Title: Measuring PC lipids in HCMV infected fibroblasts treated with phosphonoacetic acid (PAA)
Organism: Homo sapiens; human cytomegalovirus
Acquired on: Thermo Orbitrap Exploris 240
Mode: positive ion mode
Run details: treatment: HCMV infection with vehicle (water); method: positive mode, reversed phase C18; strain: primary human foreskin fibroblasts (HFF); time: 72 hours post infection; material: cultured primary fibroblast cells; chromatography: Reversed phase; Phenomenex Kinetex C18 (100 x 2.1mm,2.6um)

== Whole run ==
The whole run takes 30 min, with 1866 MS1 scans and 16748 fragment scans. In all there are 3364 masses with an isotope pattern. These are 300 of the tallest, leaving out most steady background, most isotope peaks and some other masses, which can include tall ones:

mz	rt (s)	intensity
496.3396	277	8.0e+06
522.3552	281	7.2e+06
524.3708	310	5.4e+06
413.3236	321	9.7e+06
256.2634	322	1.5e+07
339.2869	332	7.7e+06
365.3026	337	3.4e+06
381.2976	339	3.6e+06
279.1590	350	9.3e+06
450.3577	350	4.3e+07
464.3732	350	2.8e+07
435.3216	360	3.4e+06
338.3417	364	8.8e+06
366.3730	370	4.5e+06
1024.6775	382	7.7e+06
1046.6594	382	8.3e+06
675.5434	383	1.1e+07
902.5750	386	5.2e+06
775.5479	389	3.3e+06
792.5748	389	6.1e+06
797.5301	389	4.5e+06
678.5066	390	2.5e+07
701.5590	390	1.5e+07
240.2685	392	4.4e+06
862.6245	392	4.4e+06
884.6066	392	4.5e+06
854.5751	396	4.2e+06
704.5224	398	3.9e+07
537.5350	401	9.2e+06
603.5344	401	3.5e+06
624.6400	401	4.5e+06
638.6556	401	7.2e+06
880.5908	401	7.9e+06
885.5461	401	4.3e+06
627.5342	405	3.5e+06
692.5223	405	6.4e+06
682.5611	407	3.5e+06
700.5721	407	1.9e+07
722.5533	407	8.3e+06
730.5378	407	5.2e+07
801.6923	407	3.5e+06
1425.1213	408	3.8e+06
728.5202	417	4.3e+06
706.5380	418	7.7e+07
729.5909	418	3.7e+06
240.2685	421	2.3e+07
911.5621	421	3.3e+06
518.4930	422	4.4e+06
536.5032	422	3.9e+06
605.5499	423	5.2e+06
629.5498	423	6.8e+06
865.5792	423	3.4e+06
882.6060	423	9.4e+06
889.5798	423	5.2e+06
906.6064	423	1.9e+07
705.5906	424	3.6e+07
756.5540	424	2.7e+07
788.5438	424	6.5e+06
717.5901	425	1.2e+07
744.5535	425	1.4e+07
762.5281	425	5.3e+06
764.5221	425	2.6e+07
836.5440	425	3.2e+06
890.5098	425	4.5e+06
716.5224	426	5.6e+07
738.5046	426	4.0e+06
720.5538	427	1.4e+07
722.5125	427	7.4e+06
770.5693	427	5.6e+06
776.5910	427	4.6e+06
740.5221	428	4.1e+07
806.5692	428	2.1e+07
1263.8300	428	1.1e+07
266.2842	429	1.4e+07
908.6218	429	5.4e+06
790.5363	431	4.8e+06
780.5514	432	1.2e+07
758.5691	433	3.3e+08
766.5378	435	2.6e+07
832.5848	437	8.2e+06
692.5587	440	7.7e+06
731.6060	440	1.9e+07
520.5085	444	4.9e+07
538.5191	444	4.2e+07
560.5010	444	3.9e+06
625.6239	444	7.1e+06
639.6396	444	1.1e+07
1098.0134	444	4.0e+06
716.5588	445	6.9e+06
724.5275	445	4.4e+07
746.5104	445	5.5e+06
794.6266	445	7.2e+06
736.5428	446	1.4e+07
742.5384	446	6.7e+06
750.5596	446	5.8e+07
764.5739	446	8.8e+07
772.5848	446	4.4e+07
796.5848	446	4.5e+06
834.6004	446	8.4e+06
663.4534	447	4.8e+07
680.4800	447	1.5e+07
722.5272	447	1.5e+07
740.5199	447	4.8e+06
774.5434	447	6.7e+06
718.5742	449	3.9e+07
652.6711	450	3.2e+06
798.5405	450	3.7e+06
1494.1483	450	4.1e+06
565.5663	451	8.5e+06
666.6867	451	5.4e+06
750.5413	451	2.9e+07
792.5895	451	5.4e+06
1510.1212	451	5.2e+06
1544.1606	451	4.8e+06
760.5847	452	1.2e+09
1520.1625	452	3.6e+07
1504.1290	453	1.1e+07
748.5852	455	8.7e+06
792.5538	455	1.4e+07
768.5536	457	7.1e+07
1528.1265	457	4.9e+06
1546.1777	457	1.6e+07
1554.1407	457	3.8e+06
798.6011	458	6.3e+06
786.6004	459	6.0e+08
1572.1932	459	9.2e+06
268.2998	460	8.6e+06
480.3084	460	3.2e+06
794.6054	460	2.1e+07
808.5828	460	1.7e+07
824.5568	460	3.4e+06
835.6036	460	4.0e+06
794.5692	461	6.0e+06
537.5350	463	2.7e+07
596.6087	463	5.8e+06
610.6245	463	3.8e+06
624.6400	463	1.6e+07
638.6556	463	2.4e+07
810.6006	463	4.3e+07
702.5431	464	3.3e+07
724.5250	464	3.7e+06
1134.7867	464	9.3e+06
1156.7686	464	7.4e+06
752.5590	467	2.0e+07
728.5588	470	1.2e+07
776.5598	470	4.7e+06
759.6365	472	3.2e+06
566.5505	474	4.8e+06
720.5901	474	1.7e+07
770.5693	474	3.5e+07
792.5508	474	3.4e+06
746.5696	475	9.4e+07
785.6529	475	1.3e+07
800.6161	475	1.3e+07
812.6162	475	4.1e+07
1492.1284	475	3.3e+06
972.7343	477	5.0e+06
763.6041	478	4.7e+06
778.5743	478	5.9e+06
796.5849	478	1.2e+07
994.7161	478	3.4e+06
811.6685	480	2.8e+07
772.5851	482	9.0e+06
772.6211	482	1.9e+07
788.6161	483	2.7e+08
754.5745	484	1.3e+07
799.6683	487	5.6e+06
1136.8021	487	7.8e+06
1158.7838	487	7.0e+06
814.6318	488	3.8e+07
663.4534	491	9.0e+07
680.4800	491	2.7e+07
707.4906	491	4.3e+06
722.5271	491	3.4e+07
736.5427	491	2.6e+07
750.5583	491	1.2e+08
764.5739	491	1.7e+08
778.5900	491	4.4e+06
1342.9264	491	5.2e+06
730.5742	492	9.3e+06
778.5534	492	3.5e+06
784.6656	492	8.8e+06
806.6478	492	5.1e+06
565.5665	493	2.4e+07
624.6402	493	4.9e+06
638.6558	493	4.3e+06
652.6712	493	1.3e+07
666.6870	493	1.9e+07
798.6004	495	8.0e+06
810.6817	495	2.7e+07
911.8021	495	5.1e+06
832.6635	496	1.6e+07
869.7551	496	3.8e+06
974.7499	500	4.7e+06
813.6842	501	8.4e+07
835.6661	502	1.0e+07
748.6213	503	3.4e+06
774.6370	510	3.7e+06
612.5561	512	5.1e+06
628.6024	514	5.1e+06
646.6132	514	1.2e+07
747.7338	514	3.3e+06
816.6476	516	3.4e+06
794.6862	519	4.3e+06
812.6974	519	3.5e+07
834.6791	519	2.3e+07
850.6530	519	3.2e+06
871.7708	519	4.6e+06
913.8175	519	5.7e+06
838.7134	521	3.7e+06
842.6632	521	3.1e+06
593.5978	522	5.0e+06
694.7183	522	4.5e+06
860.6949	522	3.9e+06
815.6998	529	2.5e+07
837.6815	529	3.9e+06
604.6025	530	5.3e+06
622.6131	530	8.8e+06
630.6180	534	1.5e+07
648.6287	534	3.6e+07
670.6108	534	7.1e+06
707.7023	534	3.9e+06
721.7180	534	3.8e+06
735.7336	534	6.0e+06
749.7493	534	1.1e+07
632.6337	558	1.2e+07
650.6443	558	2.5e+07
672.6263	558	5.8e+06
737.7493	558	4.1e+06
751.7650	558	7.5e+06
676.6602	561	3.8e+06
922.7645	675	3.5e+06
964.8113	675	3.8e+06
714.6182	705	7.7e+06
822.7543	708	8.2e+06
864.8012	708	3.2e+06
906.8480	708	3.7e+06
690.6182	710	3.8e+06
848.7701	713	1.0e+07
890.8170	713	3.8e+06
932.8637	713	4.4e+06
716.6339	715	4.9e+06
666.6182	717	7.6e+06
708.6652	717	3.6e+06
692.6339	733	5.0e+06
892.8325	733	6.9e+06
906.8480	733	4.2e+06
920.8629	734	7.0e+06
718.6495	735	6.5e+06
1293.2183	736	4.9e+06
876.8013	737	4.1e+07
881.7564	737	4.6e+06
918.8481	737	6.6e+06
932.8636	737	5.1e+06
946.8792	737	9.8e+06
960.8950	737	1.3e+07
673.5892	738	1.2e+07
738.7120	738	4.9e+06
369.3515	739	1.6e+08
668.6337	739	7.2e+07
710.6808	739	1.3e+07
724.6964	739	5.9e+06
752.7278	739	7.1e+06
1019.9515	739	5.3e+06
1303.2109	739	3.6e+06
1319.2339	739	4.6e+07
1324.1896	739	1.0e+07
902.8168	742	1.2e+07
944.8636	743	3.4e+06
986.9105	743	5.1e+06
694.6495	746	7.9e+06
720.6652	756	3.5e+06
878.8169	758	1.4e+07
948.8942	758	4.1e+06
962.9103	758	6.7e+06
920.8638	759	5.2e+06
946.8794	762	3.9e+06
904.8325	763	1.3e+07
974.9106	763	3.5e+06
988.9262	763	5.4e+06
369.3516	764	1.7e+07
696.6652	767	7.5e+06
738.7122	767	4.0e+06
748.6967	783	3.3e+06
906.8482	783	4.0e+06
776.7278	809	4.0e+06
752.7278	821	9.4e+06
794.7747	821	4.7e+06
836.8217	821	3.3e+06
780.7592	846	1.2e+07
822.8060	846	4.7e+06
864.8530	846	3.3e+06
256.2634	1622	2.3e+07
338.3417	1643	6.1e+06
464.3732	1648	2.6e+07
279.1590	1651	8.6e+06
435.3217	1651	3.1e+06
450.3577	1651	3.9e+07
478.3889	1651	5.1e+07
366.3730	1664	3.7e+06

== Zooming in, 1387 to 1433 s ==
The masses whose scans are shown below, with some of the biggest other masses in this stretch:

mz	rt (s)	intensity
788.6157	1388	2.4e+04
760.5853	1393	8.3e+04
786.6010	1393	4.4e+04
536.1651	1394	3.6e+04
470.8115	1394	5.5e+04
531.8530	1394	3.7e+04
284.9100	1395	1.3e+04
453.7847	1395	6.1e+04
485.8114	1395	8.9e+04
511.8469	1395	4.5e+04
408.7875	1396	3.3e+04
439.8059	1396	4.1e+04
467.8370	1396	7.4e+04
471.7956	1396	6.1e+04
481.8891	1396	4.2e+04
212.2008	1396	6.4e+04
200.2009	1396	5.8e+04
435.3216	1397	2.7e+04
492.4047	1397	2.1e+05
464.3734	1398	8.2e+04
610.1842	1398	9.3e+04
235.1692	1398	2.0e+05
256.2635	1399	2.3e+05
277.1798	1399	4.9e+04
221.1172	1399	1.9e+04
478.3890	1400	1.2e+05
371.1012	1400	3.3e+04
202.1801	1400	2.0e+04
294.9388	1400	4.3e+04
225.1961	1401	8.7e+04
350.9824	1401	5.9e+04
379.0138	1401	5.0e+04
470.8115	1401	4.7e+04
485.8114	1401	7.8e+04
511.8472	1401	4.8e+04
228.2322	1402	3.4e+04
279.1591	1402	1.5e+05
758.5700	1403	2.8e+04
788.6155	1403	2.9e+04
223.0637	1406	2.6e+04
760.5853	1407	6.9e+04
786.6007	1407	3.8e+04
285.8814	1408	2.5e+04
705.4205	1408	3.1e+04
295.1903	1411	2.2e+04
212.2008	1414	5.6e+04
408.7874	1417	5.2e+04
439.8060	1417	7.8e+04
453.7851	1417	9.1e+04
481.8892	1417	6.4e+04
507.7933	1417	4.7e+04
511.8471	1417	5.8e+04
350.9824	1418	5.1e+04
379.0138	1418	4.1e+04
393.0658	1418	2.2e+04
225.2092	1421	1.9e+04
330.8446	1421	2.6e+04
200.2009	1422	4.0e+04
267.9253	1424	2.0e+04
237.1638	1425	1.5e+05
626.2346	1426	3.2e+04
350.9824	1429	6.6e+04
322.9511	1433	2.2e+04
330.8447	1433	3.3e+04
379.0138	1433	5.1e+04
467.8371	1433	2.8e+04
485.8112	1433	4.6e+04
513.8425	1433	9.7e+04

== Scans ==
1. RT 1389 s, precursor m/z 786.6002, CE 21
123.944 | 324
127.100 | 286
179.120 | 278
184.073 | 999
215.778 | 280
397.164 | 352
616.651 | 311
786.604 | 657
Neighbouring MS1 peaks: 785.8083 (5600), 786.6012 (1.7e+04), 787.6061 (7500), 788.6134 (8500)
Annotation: phosphatidylcholine; PC 36:2; C44H84NO8P; [M+H]+.
Fragment ions: m/z 786.604 C44H85NO8P+ (precursor) | m/z 184.073 C5H15NO4P+

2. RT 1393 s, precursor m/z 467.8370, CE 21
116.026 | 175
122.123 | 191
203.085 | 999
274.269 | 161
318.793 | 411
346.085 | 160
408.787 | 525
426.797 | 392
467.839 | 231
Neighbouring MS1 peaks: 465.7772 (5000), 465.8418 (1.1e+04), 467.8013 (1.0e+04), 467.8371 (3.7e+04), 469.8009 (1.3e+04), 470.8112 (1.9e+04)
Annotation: Likely inorganic or metal-containing ion. (p = 0.80)

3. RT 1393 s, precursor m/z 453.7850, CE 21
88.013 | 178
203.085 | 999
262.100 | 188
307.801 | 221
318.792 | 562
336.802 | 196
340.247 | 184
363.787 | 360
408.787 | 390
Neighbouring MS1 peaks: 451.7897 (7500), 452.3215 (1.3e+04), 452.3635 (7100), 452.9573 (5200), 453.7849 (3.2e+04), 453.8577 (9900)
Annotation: Likely inorganic or metal-containing ion. (p = 0.80)

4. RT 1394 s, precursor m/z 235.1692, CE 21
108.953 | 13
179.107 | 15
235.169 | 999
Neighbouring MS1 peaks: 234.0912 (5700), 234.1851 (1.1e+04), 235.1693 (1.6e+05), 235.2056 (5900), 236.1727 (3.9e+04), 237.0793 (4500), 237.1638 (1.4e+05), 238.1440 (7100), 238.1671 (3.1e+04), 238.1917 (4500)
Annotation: Ion formula probably C15H23O2+. A better scan would help confirm this. (p = 0.90).
Fragment ions: m/z 235.169 C15H23O2+ (precursor) | m/z 179.107 C11H15O2+ (loss of C4H8)

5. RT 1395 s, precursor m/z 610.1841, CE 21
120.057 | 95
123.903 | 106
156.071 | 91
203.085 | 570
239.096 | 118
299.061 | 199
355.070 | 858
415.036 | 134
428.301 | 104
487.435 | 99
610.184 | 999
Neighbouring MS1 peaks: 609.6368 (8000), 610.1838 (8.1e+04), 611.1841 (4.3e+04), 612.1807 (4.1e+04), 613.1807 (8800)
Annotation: Likely siloxane background ion. (p = 0.95)

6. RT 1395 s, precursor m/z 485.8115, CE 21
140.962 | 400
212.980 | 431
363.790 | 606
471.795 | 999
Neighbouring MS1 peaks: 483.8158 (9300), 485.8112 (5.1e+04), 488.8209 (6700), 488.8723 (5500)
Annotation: Likely inorganic or metal-containing ion. (p = 0.65)

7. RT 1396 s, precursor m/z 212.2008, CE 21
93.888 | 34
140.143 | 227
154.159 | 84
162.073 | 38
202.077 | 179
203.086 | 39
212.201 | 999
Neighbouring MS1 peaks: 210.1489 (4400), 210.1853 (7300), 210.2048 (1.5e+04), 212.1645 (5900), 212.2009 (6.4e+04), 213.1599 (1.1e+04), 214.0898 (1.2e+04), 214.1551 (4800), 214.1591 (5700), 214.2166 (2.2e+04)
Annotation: Ion formula probably C13H26NO+. (p = 0.78).
Fragment ions: m/z 212.201 C13H26NO+ (precursor) | m/z 154.159 C10H20N+ (loss of C3H6O) | m/z 140.143 C9H18N+ (loss of C4H8O)

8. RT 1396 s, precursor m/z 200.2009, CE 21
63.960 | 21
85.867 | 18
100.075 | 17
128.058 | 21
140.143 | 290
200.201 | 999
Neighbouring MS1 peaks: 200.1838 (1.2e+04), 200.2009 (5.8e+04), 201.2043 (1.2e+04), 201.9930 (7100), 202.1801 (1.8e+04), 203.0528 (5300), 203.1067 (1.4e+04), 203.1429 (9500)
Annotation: Ion C12H26NO+, likely [M+H]+ of C12H25NO; structure open. (p = 0.78).
Fragment ions: m/z 200.201 C12H26NO+ (precursor) | m/z 140.143 C9H18N+ (loss of C3H8O) | m/z 100.075 C5H10NO+ (loss of C7H16)

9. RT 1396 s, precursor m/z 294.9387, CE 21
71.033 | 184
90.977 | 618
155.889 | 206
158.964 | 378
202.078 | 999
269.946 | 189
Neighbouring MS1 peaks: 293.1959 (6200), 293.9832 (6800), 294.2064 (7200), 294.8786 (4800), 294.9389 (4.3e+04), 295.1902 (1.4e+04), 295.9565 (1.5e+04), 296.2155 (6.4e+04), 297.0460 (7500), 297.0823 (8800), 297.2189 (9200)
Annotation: Likely salt cluster ion. (p = 0.95)

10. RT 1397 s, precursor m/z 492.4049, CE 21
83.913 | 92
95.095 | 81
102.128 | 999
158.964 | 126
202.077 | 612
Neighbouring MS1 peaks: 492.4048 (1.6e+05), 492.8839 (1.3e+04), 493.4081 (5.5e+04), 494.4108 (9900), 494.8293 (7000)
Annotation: [M+H]+ of C30H53NO4; a weak lead is CCCCCCNC(=O)CCC(C)C1CCC2C3C(O)CC4CC(O)CCC4(C)C3CC(O)C12C or something close to it. A better scan would help confirm this. (p = 0.67).
Fragment ions: m/z 102.128 C6H16N+
Ranked candidates for C30H53NO4 [M+H]+: CCCCCCNC(=O)CCC(C)C1CCC2C3C(O)CC4CC(O)CCC4(C)C3CC(O)C12C: 36% | CCCCCCNC(=O)CCC(C)C1CCC2C3C(O)C(O)C4CC(O)CCC4(C)C3CCC12C (in silico): 5% | other: 59%

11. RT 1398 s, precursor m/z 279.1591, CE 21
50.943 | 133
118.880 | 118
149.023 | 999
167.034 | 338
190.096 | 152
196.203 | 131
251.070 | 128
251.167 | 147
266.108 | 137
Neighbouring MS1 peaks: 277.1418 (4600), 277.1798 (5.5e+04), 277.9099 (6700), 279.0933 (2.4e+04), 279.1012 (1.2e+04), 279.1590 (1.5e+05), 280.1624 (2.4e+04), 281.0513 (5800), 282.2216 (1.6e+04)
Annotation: Ion C16H23O4+, likely [M+H]+ of C16H22O4; structure open. (p = 0.86). Likely class: Benzene and substituted derivatives.
Fragment ions: m/z 167.034 C8H7O4+ (loss of C8H16) | m/z 149.023 C8H5O3+ (loss of C8H18O)
Ranked candidates for C16H22O4 [M+H]+: Octyl hydrogen phthalate, CCCCCCCCOC(=O)c1ccccc1C(=O)O: 21% | Dibutyl phthalate, CCCCOC(=O)c1ccccc1C(=O)OCCCC: 4% | Diisobutyl phthalate, CC(C)COC(=O)c1ccccc1C(=O)OCC(C)C: 4% | other: 71%

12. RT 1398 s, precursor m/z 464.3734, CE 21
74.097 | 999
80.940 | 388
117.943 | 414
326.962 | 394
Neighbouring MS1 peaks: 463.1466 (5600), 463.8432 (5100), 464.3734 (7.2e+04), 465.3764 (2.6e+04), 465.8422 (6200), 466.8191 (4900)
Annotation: Ion formula probably C28H50NO4+. Much of the strong signal is not assigned to this ion.

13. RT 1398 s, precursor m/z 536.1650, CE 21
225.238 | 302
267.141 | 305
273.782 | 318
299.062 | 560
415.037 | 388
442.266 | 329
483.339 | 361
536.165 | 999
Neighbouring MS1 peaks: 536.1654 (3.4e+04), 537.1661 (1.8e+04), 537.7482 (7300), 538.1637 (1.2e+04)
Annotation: Likely siloxane background ion. A better scan would help confirm this. (p = 0.93)

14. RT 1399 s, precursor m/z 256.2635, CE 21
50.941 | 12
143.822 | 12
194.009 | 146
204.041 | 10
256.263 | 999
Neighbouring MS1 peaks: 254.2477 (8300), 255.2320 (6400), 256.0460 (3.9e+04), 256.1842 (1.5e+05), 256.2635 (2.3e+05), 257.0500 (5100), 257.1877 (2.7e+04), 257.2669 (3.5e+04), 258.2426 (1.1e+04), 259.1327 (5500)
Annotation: Ion formula probably C16H34NO+.

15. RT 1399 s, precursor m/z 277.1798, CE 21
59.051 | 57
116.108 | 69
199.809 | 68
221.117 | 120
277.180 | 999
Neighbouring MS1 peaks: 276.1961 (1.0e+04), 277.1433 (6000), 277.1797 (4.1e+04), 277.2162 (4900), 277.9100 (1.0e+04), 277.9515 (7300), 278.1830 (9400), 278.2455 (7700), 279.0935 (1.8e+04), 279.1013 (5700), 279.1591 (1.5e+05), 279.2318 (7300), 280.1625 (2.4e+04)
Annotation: Ion formula probably C17H25O3+.

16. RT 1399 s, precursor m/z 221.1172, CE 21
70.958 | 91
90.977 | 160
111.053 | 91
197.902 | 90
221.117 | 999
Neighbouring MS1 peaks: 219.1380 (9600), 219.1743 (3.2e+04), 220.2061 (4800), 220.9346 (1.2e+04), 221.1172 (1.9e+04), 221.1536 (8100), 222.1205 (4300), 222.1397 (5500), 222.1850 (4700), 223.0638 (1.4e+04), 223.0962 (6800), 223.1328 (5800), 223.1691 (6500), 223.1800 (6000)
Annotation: Ion formula probably C13H17O3+. A better scan would help confirm this. The spectrum may be mixed.

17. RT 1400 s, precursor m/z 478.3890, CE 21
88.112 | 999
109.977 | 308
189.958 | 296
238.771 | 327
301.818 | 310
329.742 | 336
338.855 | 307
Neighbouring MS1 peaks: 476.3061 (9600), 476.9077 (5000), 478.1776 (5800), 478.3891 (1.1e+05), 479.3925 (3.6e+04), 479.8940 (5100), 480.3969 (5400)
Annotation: Ion formula probably C29H52NO4+. Much of the strong signal is not assigned to this ion.

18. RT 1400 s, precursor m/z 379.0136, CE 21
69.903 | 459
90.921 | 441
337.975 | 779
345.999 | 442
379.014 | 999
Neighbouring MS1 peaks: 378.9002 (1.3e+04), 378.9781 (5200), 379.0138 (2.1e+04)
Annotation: Likely inorganic or metal-containing ion. (p = 0.65)

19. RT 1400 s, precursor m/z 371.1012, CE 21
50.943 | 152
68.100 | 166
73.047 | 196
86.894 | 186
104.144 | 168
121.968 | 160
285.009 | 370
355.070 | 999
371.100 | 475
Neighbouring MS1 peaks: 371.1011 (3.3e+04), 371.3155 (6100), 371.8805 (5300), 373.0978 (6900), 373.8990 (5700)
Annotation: Likely siloxane background ion. A better scan would help confirm this. (p = 0.93)

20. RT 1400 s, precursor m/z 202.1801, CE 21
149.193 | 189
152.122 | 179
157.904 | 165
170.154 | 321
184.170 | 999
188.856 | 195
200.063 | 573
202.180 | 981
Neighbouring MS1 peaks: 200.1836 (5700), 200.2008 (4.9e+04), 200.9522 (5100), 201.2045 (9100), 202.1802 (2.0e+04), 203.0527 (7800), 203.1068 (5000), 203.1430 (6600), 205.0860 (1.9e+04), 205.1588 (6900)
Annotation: Ion C11H24NO2+, likely [M+H]+ of C11H23NO2; structure open. A better scan would help confirm this. (p = 0.83).
Fragment ions: m/z 202.180 C11H24NO2+ (precursor) | m/z 184.170 C11H22NO+ (loss of H2O) | m/z 170.154 C10H20NO+ (loss of CH4O)
Ranked candidates for C11H23NO2 [M+H]+: 11-aminoundecanoicacid, NCCCCCCCCCCC(=O)O: 26% | other: 74%

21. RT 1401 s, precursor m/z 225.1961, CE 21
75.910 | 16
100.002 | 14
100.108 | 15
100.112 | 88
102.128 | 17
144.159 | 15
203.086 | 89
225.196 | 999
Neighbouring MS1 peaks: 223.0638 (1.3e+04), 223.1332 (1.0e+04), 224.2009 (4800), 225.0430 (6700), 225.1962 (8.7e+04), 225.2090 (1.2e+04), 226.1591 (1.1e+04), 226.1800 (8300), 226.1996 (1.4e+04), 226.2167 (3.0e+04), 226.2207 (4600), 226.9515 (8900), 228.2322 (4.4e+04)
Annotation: Ion formula probably C13H25N2O+. A better scan would help confirm this.

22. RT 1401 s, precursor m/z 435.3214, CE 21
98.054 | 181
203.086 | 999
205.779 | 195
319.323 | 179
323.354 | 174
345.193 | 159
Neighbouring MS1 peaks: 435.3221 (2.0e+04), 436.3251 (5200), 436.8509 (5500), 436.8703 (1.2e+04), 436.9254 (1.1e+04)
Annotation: Ranked ion formulas (unconfirmed): C25H43N2O4+ 0.29. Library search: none.

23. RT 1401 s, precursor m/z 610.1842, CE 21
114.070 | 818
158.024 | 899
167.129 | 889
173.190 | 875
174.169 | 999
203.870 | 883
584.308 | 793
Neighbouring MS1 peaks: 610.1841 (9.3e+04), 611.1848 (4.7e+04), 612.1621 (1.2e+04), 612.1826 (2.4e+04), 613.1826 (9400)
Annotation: Likely siloxane background ion. A better scan would help confirm this. (p = 0.93)

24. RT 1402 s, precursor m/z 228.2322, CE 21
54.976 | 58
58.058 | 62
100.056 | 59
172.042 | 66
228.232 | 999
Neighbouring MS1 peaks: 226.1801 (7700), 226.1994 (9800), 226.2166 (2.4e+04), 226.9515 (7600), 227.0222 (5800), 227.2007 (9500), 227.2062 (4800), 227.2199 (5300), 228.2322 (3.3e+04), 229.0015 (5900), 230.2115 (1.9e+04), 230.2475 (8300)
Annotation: Ion formula probably C14H30NO+. A better scan would help confirm this.

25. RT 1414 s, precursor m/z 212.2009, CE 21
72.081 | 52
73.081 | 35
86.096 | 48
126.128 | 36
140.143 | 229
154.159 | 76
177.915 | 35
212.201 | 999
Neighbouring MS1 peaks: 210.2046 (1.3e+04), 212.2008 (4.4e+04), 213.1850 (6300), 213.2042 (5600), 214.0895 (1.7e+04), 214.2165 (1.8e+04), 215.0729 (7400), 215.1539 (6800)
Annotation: The ion is C13H26NO+. (p = 1.00).
Fragment ions: m/z 212.201 C13H26NO+ (precursor) | m/z 154.159 C10H20N+ (loss of C3H6O) | m/z 140.143 C9H18N+ (loss of C4H8O) | m/z 126.128 C8H16N+ (loss of C5H10O) | m/z 86.096 C5H12N+ (loss of C8H14O) | m/z 72.081 C4H10N+ (loss of C9H16O)

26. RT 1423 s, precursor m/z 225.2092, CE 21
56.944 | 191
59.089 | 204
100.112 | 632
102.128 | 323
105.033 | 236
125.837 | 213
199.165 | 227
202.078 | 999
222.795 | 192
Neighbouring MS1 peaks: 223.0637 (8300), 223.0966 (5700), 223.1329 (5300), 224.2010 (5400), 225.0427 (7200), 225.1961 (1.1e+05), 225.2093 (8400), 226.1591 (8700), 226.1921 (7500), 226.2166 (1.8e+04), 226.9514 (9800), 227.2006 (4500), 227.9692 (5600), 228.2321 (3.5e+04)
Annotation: No confident formula. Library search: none. The spectrum may be mixed.

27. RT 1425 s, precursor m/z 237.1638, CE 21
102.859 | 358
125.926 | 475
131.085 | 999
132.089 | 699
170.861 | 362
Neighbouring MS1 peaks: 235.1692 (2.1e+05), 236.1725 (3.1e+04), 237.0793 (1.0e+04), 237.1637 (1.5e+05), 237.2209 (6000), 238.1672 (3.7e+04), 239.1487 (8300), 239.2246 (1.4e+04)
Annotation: Ion formula probably C18H21+. A better scan would help confirm this. Much of the strong signal is not assigned to this ion.

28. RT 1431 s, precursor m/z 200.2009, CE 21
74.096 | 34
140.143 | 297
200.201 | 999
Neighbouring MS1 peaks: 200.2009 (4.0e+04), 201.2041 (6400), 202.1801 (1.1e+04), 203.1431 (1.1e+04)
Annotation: The ion is C12H26NO+. (p = 1.00).
Fragment ions: m/z 200.201 C12H26NO+ (precursor) | m/z 140.143 C9H18N+ (loss of C3H8O) | m/z 74.096 C4H12N+ (loss of C8H14O)

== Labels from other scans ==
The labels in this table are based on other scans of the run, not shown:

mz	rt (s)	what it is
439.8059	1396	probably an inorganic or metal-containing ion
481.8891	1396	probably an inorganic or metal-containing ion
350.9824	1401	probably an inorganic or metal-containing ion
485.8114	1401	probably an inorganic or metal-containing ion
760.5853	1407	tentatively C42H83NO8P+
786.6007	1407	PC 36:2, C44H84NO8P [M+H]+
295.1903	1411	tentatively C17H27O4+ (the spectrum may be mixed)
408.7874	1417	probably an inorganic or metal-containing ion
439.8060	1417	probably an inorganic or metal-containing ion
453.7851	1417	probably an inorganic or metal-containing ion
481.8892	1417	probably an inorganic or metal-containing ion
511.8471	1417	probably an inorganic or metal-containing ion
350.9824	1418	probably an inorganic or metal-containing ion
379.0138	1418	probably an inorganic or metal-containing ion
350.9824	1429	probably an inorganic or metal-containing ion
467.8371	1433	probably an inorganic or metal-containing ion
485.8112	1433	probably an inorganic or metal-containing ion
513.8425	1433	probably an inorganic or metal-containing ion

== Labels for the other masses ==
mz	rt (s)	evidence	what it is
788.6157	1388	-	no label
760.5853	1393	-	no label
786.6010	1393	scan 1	PC 36:2, C44H84NO8P [M+H]+
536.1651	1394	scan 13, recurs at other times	probably a siloxane background ion (perhaps background, or a peak's tail)
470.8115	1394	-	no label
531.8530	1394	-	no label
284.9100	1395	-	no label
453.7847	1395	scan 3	probably an inorganic or metal-containing ion
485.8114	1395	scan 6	probably an inorganic or metal-containing ion
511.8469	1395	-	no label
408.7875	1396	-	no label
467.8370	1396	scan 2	probably an inorganic or metal-containing ion
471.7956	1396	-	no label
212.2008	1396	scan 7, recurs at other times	tentatively C13H26NO+ (perhaps background, or a peak's tail)
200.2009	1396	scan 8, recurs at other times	probably C12H25NO [M+H]+ (perhaps background, or a peak's tail)
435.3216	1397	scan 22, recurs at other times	no label (perhaps background, or a peak's tail)
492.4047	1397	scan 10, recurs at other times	tentatively CCCCCCNC(=O)CCC(C)C1CCC2C3C(O)CC4CC(O)CCC4(C)C3CC(O)C12C or an isomer, C30H53NO4 [M+H]+ (perhaps background, or a peak's tail)
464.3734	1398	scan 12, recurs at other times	tentatively C28H50NO4+ (the spectrum may be mixed) (perhaps background, or a peak's tail)
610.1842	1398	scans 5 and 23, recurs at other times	probably a siloxane background ion (perhaps background, or a peak's tail)
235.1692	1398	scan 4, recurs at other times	tentatively C15H23O2+ (perhaps background, or a peak's tail)
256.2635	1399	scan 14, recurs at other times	tentatively C16H34NO+ (perhaps background, or a peak's tail)
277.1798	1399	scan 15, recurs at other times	tentatively C17H25O3+ (perhaps background, or a peak's tail)
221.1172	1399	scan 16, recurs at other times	tentatively C13H17O3+ (the spectrum may be mixed) (perhaps background, or a peak's tail)
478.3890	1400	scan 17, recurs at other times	tentatively C29H52NO4+ (the spectrum may be mixed) (perhaps background, or a peak's tail)
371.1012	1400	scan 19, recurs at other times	probably a siloxane background ion (perhaps background, or a peak's tail)
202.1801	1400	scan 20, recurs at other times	probably C11H23NO2 [M+H]+ (perhaps background, or a peak's tail)
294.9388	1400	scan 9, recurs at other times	probably a salt cluster ion (perhaps background, or a peak's tail)
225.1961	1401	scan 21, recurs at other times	tentatively C13H25N2O+ (perhaps background, or a peak's tail)
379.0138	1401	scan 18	probably an inorganic or metal-containing ion
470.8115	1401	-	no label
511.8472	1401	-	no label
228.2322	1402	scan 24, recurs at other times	tentatively C14H30NO+ (perhaps background, or a peak's tail)
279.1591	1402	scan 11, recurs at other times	probably C16H22O4 [M+H]+ (perhaps background, or a peak's tail)
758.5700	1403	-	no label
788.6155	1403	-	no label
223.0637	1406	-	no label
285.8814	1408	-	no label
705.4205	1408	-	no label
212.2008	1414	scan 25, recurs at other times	C13H26NO+ (perhaps background, or a peak's tail)
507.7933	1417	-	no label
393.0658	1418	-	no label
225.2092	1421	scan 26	no label
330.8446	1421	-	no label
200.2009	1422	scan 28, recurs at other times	C12H26NO+ (perhaps background, or a peak's tail)
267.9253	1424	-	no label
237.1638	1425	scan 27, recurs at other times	tentatively C18H21+ (the spectrum may be mixed) (perhaps background, or a peak's tail)
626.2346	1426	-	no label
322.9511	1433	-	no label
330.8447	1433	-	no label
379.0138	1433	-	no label